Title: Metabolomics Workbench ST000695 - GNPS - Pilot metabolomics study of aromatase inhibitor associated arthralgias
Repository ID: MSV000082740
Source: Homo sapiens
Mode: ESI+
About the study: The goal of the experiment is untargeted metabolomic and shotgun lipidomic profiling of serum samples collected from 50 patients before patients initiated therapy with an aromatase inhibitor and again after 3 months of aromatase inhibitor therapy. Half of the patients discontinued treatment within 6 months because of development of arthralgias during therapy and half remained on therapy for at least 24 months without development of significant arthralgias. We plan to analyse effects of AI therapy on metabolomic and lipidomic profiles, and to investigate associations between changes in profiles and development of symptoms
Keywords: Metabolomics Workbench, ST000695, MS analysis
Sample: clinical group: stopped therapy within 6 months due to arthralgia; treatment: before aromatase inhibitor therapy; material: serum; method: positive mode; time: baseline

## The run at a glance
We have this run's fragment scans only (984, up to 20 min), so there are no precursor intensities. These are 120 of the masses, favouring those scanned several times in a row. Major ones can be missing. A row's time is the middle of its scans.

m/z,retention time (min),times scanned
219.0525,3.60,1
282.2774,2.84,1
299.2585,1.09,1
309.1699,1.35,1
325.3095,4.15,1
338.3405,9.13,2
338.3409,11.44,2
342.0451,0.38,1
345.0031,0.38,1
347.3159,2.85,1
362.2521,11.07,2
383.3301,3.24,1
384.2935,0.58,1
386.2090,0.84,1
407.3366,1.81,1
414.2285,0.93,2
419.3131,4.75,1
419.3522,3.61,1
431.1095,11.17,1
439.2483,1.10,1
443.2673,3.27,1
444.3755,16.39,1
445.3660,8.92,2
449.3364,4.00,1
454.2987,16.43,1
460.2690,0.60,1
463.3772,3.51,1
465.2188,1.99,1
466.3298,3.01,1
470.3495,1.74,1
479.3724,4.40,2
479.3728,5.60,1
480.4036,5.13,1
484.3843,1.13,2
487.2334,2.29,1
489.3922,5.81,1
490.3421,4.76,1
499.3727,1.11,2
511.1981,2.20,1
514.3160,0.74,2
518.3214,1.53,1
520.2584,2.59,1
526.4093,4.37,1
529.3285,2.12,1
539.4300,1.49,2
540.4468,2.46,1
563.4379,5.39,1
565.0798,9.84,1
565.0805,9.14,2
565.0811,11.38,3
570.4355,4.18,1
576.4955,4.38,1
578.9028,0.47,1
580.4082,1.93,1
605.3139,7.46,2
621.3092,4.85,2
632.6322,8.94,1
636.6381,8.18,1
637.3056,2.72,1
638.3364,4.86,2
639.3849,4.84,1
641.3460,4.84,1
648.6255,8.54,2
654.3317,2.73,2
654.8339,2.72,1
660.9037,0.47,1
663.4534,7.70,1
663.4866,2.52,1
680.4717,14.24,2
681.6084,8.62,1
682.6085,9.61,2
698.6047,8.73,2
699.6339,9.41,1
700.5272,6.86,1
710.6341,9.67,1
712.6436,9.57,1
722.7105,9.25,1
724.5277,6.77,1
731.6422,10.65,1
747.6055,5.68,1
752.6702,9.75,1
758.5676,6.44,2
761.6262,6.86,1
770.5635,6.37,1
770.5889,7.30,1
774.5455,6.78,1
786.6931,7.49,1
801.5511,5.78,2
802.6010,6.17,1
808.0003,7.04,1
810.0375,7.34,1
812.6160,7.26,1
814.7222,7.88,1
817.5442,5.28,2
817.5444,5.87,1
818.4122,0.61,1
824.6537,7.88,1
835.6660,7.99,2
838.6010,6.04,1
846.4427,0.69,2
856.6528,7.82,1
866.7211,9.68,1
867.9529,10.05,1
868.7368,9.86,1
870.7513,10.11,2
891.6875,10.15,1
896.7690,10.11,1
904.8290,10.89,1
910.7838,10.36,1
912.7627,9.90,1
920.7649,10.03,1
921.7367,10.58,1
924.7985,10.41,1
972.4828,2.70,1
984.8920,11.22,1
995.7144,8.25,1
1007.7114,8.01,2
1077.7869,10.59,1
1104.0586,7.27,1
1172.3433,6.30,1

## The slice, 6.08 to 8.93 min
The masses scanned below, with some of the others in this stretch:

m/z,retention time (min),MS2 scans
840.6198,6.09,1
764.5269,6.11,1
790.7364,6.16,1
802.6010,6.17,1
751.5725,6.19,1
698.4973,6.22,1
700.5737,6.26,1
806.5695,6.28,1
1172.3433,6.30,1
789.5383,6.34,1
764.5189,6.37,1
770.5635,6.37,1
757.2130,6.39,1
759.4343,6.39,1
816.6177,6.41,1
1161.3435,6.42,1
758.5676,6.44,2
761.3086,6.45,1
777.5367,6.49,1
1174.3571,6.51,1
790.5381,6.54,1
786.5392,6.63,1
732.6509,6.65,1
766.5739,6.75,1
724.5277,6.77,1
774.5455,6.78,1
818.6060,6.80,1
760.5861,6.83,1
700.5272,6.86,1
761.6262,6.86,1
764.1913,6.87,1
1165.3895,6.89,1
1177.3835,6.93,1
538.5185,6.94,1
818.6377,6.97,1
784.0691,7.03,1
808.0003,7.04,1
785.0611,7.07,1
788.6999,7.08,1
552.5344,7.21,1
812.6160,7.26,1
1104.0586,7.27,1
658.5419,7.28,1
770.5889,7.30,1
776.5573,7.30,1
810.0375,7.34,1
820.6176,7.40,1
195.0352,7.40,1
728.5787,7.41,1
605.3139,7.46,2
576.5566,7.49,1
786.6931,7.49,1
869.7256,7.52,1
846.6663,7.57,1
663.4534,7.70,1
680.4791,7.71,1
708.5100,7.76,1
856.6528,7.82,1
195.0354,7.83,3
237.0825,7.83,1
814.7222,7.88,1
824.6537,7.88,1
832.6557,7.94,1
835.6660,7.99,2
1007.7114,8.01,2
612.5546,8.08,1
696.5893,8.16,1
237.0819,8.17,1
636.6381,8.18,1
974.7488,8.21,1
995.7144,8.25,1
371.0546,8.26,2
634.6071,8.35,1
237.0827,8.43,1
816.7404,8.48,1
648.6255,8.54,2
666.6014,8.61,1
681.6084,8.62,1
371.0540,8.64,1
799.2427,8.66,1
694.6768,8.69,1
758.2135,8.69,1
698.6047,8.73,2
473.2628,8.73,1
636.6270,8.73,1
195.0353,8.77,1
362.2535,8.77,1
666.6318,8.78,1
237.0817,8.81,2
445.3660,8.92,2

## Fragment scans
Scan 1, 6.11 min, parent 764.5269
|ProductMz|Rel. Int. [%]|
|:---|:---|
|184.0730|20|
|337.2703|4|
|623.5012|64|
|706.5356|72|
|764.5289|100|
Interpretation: Tentative composition C43H75NO8P+.

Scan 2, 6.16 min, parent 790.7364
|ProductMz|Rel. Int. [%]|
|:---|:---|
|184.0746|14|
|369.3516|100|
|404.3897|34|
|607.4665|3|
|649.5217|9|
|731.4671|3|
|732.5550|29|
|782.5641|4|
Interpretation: Tentative composition C54H96NO2+. Estimated probability 0.58.
Peak assignments: 404.3897 C27H50NO+ | 369.3516 C27H45+ | 184.0746 C12H10NO+

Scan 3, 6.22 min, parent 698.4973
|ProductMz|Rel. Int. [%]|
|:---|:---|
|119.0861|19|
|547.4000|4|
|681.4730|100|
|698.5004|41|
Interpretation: Tentative composition C42H68NO7+. Estimated probability 0.58.
Chance of each structure for C42H64O7 [M+NH4]+: CCCCCCCCCCCCCCCCCC(=O)OCC(O)C1OC(c2ccc(C)c(C)c2)OC2COC(c3ccc(C)c(C)c3)OC21 (14%) | other (86%)
Peak assignments: 698.5004 C42H68NO7+ precursor | 681.4730 C42H65O7+ | 547.4000 C33H55O6+ | 119.0861 C9H11+

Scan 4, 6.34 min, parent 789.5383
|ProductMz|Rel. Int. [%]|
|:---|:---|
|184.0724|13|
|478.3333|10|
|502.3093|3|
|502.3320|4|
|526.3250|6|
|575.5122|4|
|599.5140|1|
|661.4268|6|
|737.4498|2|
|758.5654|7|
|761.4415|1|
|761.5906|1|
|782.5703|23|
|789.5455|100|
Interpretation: Tentative composition C41H78N2O10P+. Estimated probability 0.76.
Peak assignments: 789.5455 C41H78N2O10P+ precursor | 661.4268 C38H62O7P+ | 502.3320 C26H49NO6P+ | 502.3093 C26H47O7P+• | 478.3333 C27H47N2O3P+• | 184.0724 C5H15NO4P+

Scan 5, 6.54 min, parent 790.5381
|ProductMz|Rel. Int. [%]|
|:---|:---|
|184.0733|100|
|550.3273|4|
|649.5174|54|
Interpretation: Tentative composition C45H77NO8P+. Estimated probability 0.83. Class: Glycerophospholipids.
Peak assignments: 550.3273 C30H49NO6P+ | 184.0733 C5H15NO4P+

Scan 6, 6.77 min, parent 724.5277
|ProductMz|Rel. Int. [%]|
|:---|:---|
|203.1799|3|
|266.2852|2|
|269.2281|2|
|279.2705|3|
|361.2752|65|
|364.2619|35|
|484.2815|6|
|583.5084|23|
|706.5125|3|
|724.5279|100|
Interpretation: A weak lead: PE O-36:5, C41H74NO7P, [M+H]+. Estimated probability 0.59.
Peak assignments: 724.5279 C41H75NO7P+ precursor | 706.5125 C41H73NO6P+ | 583.5084 C39H67O3+ | 484.2815 C25H43NO6P+ | 361.2752 C23H37O3+

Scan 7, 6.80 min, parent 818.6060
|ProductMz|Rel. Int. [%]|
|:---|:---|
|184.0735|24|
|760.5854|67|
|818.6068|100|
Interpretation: Ion formula C48H85NO7P+; adduct and structure open. This scan alone may not settle the call.

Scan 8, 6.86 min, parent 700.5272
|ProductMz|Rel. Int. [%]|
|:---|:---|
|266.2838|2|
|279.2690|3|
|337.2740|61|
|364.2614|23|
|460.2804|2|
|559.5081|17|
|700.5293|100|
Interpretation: A weak lead: PE O-34:3, C39H74NO7P, [M+H]+. Estimated probability 0.58.
Peak assignments: 700.5293 C39H75NO7P+ precursor | 559.5081 C37H67O3+ | 337.2740 C21H37O3+ | 279.2690 C19H35O+

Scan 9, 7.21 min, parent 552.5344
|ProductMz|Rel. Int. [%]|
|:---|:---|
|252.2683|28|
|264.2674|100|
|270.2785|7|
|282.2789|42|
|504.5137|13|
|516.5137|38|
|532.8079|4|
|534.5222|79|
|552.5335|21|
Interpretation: Fragments are those of a ceramide. Mass fits Cer 18:1;O2/17:0, C35H69NO3, as [M+H]+. Double-bond positions are not determined.
Peak assignments: 552.5335 C35H70NO3+ precursor | 534.5222 C35H68NO2+ | 516.5137 C35H66NO+ | 504.5137 C34H66NO+ | 282.2789 C18H36NO+ | 270.2785 C17H36NO+ | 264.2674 C18H34N+ | 252.2683 C17H34N+

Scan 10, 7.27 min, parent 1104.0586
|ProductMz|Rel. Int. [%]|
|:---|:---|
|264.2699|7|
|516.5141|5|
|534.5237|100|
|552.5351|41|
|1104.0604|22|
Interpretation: Appears at about the same time as scan 9, and the two masses fit one molecule, C35H69NO3, as [M+H]+ there and [2M+H]+ here. That would make the ion C70H139N2O6+.

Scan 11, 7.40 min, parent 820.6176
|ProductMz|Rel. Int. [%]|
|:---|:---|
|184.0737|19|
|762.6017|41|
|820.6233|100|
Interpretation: Tentative composition C48H87NO7P+. This scan alone may not settle the call.

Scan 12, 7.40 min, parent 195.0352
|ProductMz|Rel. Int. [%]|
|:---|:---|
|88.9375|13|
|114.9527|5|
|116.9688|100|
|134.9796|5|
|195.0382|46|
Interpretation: Reads as inorganic or metal-containing ion. Estimated probability 0.80.

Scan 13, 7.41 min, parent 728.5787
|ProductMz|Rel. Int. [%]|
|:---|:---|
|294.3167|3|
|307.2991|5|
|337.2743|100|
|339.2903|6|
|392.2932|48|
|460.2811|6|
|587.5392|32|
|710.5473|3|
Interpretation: Ranked ion formulas (unconfirmed): C45H78NO6+ 0.36. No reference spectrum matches.

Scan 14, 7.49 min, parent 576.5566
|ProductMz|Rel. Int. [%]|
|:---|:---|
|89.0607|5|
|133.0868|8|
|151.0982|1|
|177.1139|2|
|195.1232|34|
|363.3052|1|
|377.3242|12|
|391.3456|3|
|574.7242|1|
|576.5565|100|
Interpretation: C34H74NO5+; most likely C34H70O5 as [M+NH4]+. No structure assigned. Estimated probability 0.75.
Chance of each structure for C34H70O5 [M+NH4]+: CCCCCCCCCCCCCCCCCCCCCCCCCCOCCOCCOCCOCCO (in silico) (16%) | CCCCCCCCCCCCCOCCOCCOCCOCCOCCCCCCCCCCCCC (6%) | other (78%)
Peak assignments: 576.5565 C34H74NO5+ precursor | 377.3242 C21H45O5+ | 195.1232 C8H19O5+

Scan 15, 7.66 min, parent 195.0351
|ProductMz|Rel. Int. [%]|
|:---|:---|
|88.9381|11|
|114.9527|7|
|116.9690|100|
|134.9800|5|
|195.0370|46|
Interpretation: Reads as inorganic or metal-containing ion. Estimated probability 0.80.

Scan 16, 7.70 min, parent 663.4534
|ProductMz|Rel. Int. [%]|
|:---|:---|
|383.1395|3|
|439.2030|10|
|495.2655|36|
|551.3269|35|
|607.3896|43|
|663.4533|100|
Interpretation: [M+H]+ of Tris(2,4-di-tert-butylphenyl)phosphate (C42H63O4P); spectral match. CC(C)(C)c1ccc(OP(=O)(Oc2ccc(C(C)(C)C)cc2C(C)(C)C)Oc2ccc(C(C)(C)C)cc2C(C)(C)C)c(C(C)(C)C)c1. Belongs to Organic phosphoric acids and derivatives.
Peak assignments: 663.4533 C42H64O4P+ precursor | 607.3896 C38H56O4P+ | 551.3269 C34H48O4P+ | 495.2655 C30H40O4P+ | 439.2030 C26H32O4P+ | 383.1395 C22H24O4P+

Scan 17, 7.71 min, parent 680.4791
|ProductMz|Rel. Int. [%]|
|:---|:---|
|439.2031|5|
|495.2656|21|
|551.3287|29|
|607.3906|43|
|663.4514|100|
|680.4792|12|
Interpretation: Appears at about the same time as scan 16, and the two masses fit one molecule, C42H63O4P, as [M+H]+ there and [M+NH4]+ here. Likely Tris(2,4-di-tert-butylphenyl)phosphate, CC(C)(C)c1ccc(OP(=O)(Oc2ccc(C(C)(C)C)cc2C(C)(C)C)Oc2ccc(C(C)(C)C)cc2C(C)(C)C)c(C(C)(C)C)c1 or a close isomer (C42H63O4P, [M+NH4]+). Estimated probability 0.78. Class: Organic phosphoric acids and derivatives.
Chance of each structure for C42H63O4P [M+NH4]+: Tris(2,4-di-tert-butylphenyl)phosphate, CC(C)(C)c1ccc(OP(=O)(Oc2ccc(C(C)(C)C)cc2C(C)(C)C)Oc2ccc(C(C)(C)C)cc2C(C)(C)C)c(C(C)(C)C)c1 (36%) | tris(3,5-ditert-butylphenyl) phosphate, CC(C)(C)c1cc(OP(=O)(Oc2cc(C(C)(C)C)cc(C(C)(C)C)c2)Oc2cc(C(C)(C)C)cc(C(C)(C)C)c2)cc(C(C)(C)C)c1 (4%) | other (60%)
Peak assignments: 680.4792 C42H67NO4P+ precursor | 663.4514 C42H64O4P+ | 607.3906 C38H56O4P+ | 551.3287 C34H48O4P+ | 495.2656 C30H40O4P+ | 439.2031 C26H32O4P+

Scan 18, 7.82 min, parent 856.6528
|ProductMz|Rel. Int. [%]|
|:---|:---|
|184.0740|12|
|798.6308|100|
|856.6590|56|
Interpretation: Tentative composition C52H91NO6P+. Another ion of the same compound would help confirm this. Estimated probability 0.57.
Peak assignments: 856.6590 C52H91NO6P+ precursor | 798.6308 C50H87O5P+• | 184.0740 C5H15NO4P+

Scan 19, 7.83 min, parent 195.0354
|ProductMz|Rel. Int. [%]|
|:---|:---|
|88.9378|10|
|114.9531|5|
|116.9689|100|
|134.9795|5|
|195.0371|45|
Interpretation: Reads as inorganic or metal-containing ion. Estimated probability 0.80.

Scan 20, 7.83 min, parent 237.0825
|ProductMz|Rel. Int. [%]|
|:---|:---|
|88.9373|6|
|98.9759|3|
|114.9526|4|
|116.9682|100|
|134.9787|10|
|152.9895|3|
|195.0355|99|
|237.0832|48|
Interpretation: Reads as inorganic or metal-containing ion. Estimated probability 0.93.

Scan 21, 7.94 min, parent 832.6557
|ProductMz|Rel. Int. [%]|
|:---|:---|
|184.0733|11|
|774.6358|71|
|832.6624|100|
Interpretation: Probably HexCer 42:2;O2, C48H91NO8, as [M+Na]+. Another ion of the same compound would help confirm this. Estimated probability 0.76.

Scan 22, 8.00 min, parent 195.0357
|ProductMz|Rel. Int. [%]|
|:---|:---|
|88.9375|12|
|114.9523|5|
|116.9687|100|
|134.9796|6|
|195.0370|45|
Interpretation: Reads as inorganic or metal-containing ion. Estimated probability 0.80.

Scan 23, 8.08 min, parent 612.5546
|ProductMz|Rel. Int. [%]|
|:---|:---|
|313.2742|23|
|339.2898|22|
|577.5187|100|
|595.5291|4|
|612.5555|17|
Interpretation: C37H74NO5+; most likely C37H70O5 as [M+NH4]+. No structure assigned. Estimated probability 0.92. Class: Glycerolipids.
Peak assignments: 612.5555 C37H74NO5+ precursor | 577.5187 C37H69O4+ | 339.2898 C21H39O3+ | 313.2742 C19H37O3+

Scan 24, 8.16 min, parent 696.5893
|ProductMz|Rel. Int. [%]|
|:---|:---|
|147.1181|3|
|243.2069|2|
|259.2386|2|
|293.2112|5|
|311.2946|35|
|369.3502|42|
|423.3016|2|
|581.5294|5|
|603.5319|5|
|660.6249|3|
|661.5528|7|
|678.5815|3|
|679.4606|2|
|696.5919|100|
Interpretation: Ion formula C45H78NO4+; adduct and structure open. Estimated probability 0.90. Class: Steroids and steroid derivatives.
Peak assignments: 696.5919 C45H78NO4+ precursor | 678.5815 C45H76NO3+ | 661.5528 C45H73O3+ | 603.5319 C39H71O4+ | 581.5294 C40H69O2+ | 369.3502 C27H45+ | 311.2946 C20H39O2+ | 293.2112 C18H29O3+

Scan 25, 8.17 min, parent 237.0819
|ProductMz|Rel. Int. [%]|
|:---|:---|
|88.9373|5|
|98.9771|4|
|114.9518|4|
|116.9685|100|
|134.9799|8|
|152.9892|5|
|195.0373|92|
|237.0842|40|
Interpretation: Reads as inorganic or metal-containing ion. Estimated probability 0.93.

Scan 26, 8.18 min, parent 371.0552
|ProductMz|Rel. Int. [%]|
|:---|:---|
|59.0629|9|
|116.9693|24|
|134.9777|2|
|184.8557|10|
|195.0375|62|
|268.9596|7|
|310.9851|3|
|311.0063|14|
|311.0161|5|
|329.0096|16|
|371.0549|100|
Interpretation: Reads as metal adduct ion. This scan alone may not settle the call. Estimated probability 0.68.

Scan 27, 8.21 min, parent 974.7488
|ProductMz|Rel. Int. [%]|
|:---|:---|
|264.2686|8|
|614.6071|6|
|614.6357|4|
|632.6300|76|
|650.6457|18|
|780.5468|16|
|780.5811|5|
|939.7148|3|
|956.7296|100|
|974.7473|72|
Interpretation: Ion formula C54H104NO13+; adduct and structure open. Estimated probability 1.00. Class: Sphingolipids.
Peak assignments: 974.7473 C54H104NO13+ precursor | 780.5811 C41H82NO12+ | 780.5468 C40H78NO13+ | 650.6457 C42H84NO3+ | 632.6300 C42H82NO2+ | 614.6071 C38H80NO4+ | 264.2686 C18H34N+

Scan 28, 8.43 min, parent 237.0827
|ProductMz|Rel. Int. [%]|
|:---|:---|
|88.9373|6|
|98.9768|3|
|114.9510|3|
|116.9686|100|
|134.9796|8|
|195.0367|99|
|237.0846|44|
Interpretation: Reads as inorganic or metal-containing ion. Estimated probability 0.93.

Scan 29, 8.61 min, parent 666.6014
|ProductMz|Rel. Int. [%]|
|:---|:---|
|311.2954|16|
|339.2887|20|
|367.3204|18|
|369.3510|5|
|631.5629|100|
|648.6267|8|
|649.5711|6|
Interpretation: Lipid: DG 18:1_20:1 (C41H76O5, [M+NH4]+). Chain lengths come from the fragments; sn-positions and double-bond positions are open.
Peak assignments: 631.5629 C41H75O4+ | 367.3204 C23H43O3+ | 339.2887 C21H39O3+ | 311.2954 C20H39O2+

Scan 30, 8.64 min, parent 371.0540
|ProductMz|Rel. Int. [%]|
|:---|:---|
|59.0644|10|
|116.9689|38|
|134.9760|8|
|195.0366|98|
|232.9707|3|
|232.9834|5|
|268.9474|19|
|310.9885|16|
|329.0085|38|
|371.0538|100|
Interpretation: Reads as metal adduct ion. Estimated probability 0.78.

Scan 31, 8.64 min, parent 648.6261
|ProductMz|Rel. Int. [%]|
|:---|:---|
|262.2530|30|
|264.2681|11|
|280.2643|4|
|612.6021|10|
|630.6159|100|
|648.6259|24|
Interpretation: C42H82NO3+; most likely C42H81NO3 as [M+H]+. No structure assigned. Estimated probability 0.99. Class: Sphingolipids.
Peak assignments: 648.6259 C42H82NO3+ precursor | 630.6159 C42H80NO2+ | 280.2643 C18H34NO+ | 264.2681 C18H34N+ | 262.2530 C18H32N+

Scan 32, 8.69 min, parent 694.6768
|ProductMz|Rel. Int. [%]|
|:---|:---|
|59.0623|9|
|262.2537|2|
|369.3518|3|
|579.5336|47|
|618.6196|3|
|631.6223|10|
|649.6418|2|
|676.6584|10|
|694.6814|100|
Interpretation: Reads as inorganic or metal-containing ion. Estimated probability 0.80.

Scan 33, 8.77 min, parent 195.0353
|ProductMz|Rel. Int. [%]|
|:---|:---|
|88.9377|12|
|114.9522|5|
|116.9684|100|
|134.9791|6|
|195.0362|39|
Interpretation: Reads as inorganic or metal-containing ion. Estimated probability 0.80.

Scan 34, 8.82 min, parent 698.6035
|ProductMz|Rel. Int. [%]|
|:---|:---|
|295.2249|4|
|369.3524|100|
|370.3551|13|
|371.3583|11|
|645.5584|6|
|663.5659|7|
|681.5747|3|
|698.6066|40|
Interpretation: C45H80NO4+; most likely C45H76O4 as [M+NH4]+. No structure assigned. Estimated probability 0.93. Class: Steroids and steroid derivatives.
Peak assignments: 698.6066 C45H80NO4+ precursor | 645.5584 C45H73O2+ | 369.3524 C27H45+

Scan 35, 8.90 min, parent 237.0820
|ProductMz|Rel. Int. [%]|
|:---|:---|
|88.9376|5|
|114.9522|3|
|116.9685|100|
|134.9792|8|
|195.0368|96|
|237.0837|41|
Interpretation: Reads as inorganic or metal-containing ion. Estimated probability 0.93.

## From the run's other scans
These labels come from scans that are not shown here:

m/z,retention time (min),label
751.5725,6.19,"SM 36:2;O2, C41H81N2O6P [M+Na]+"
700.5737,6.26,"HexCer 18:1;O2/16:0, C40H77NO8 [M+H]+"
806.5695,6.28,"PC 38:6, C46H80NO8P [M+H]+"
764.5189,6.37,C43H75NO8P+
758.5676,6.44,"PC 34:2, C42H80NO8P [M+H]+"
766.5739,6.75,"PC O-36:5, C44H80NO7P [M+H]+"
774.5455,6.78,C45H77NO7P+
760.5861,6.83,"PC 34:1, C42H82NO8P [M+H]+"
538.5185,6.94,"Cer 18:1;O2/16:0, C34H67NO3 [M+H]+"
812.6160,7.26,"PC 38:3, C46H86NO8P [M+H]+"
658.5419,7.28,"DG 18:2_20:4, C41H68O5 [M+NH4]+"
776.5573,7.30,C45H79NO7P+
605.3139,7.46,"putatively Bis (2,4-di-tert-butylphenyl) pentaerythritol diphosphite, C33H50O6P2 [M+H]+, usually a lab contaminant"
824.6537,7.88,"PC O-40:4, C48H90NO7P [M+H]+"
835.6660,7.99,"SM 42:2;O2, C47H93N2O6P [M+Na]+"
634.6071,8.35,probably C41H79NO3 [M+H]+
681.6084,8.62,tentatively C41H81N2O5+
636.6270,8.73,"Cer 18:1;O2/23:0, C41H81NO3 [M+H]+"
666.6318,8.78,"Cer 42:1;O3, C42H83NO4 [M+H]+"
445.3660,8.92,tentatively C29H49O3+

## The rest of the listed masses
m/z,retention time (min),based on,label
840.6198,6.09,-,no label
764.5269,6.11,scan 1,tentatively C43H75NO8P+
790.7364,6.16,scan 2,tentatively C54H96NO2+
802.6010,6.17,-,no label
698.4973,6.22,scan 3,tentatively C42H68NO7+
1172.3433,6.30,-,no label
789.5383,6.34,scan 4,tentatively C41H78N2O10P+
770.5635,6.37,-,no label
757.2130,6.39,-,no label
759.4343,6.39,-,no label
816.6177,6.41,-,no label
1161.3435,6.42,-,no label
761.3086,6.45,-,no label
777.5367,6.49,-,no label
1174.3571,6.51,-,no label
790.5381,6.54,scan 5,tentatively C45H77NO8P+
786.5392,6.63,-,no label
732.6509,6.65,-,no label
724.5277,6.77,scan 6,"tentatively PE O-36:5, C41H74NO7P [M+H]+"
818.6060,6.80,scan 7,probably C48H85NO7P+
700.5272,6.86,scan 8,"tentatively PE O-34:3, C39H74NO7P [M+H]+"
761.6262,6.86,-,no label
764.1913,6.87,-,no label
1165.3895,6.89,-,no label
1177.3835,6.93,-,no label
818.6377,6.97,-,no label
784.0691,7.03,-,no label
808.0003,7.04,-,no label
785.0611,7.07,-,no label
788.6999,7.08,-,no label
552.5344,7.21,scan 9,"Cer 18:1;O2/17:0, C35H69NO3 [M+H]+"
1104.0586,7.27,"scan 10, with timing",probably [2M+H]+ of the molecule that gives 552.5344 (Cer 18:1;O2/17:0)
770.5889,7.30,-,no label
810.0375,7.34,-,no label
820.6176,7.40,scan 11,tentatively C48H87NO7P+
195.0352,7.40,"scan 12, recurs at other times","probably an inorganic or metal-containing ion (perhaps background, or a peak's tail)"
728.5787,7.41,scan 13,no label
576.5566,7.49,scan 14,probably C34H70O5 [M+NH4]+
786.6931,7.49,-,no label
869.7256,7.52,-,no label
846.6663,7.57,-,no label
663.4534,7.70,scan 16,"putatively Tris(2,4-di-tert-butylphenyl)phosphate, C42H63O4P [M+H]+, usually a lab contaminant"
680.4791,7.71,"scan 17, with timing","probably [M+NH4]+ of the molecule that gives 663.4534 (putatively Tris(2,4-di-tert-butylphenyl)phosphate), usually a lab contaminant"
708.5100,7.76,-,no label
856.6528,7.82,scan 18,tentatively C52H91NO6P+
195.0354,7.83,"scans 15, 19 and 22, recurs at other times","probably an inorganic or metal-containing ion (perhaps background, or a peak's tail)"
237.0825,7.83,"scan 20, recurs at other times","probably an inorganic or metal-containing ion (perhaps background, or a peak's tail)"
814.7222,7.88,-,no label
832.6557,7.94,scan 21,"likely HexCer 42:2;O2, C48H91NO8 [M+Na]+"
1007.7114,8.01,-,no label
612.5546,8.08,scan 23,probably C37H70O5 [M+NH4]+
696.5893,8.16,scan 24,C45H78NO4+
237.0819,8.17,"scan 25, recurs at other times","probably an inorganic or metal-containing ion (perhaps background, or a peak's tail)"
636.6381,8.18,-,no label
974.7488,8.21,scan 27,C54H104NO13+
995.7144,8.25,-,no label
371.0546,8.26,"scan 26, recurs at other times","probably a metal adduct ion (perhaps background, or a peak's tail)"
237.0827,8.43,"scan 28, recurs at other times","probably an inorganic or metal-containing ion (perhaps background, or a peak's tail)"
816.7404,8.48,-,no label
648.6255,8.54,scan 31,probably C42H81NO3 [M+H]+
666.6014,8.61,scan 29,"DG 18:1_20:1, C41H76O5 [M+NH4]+"
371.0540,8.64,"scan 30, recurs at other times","probably a metal adduct ion (perhaps background, or a peak's tail)"
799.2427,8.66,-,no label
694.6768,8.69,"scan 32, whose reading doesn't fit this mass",no label
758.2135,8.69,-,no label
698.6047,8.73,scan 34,probably C45H76O4 [M+NH4]+
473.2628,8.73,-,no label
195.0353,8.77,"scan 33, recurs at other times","probably an inorganic or metal-containing ion (perhaps background, or a peak's tail)"
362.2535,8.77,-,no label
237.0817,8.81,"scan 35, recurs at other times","probably an inorganic or metal-containing ion (perhaps background, or a peak's tail)"

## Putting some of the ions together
- At 7.21 min, 2 masses probably come from one molecule, Cer 18:1;O2/17:0 (C35H69NO3): 552.5344 [M+H]+ and 1104.0586 [2M+H]+.
- At 7.70 min, 2 masses probably come from one molecule, putatively Tris(2,4-di-tert-butylphenyl)phosphate (C42H63O4P), usually a lab contaminant: 663.4534 [M+H]+ and 680.4791 [M+NH4]+.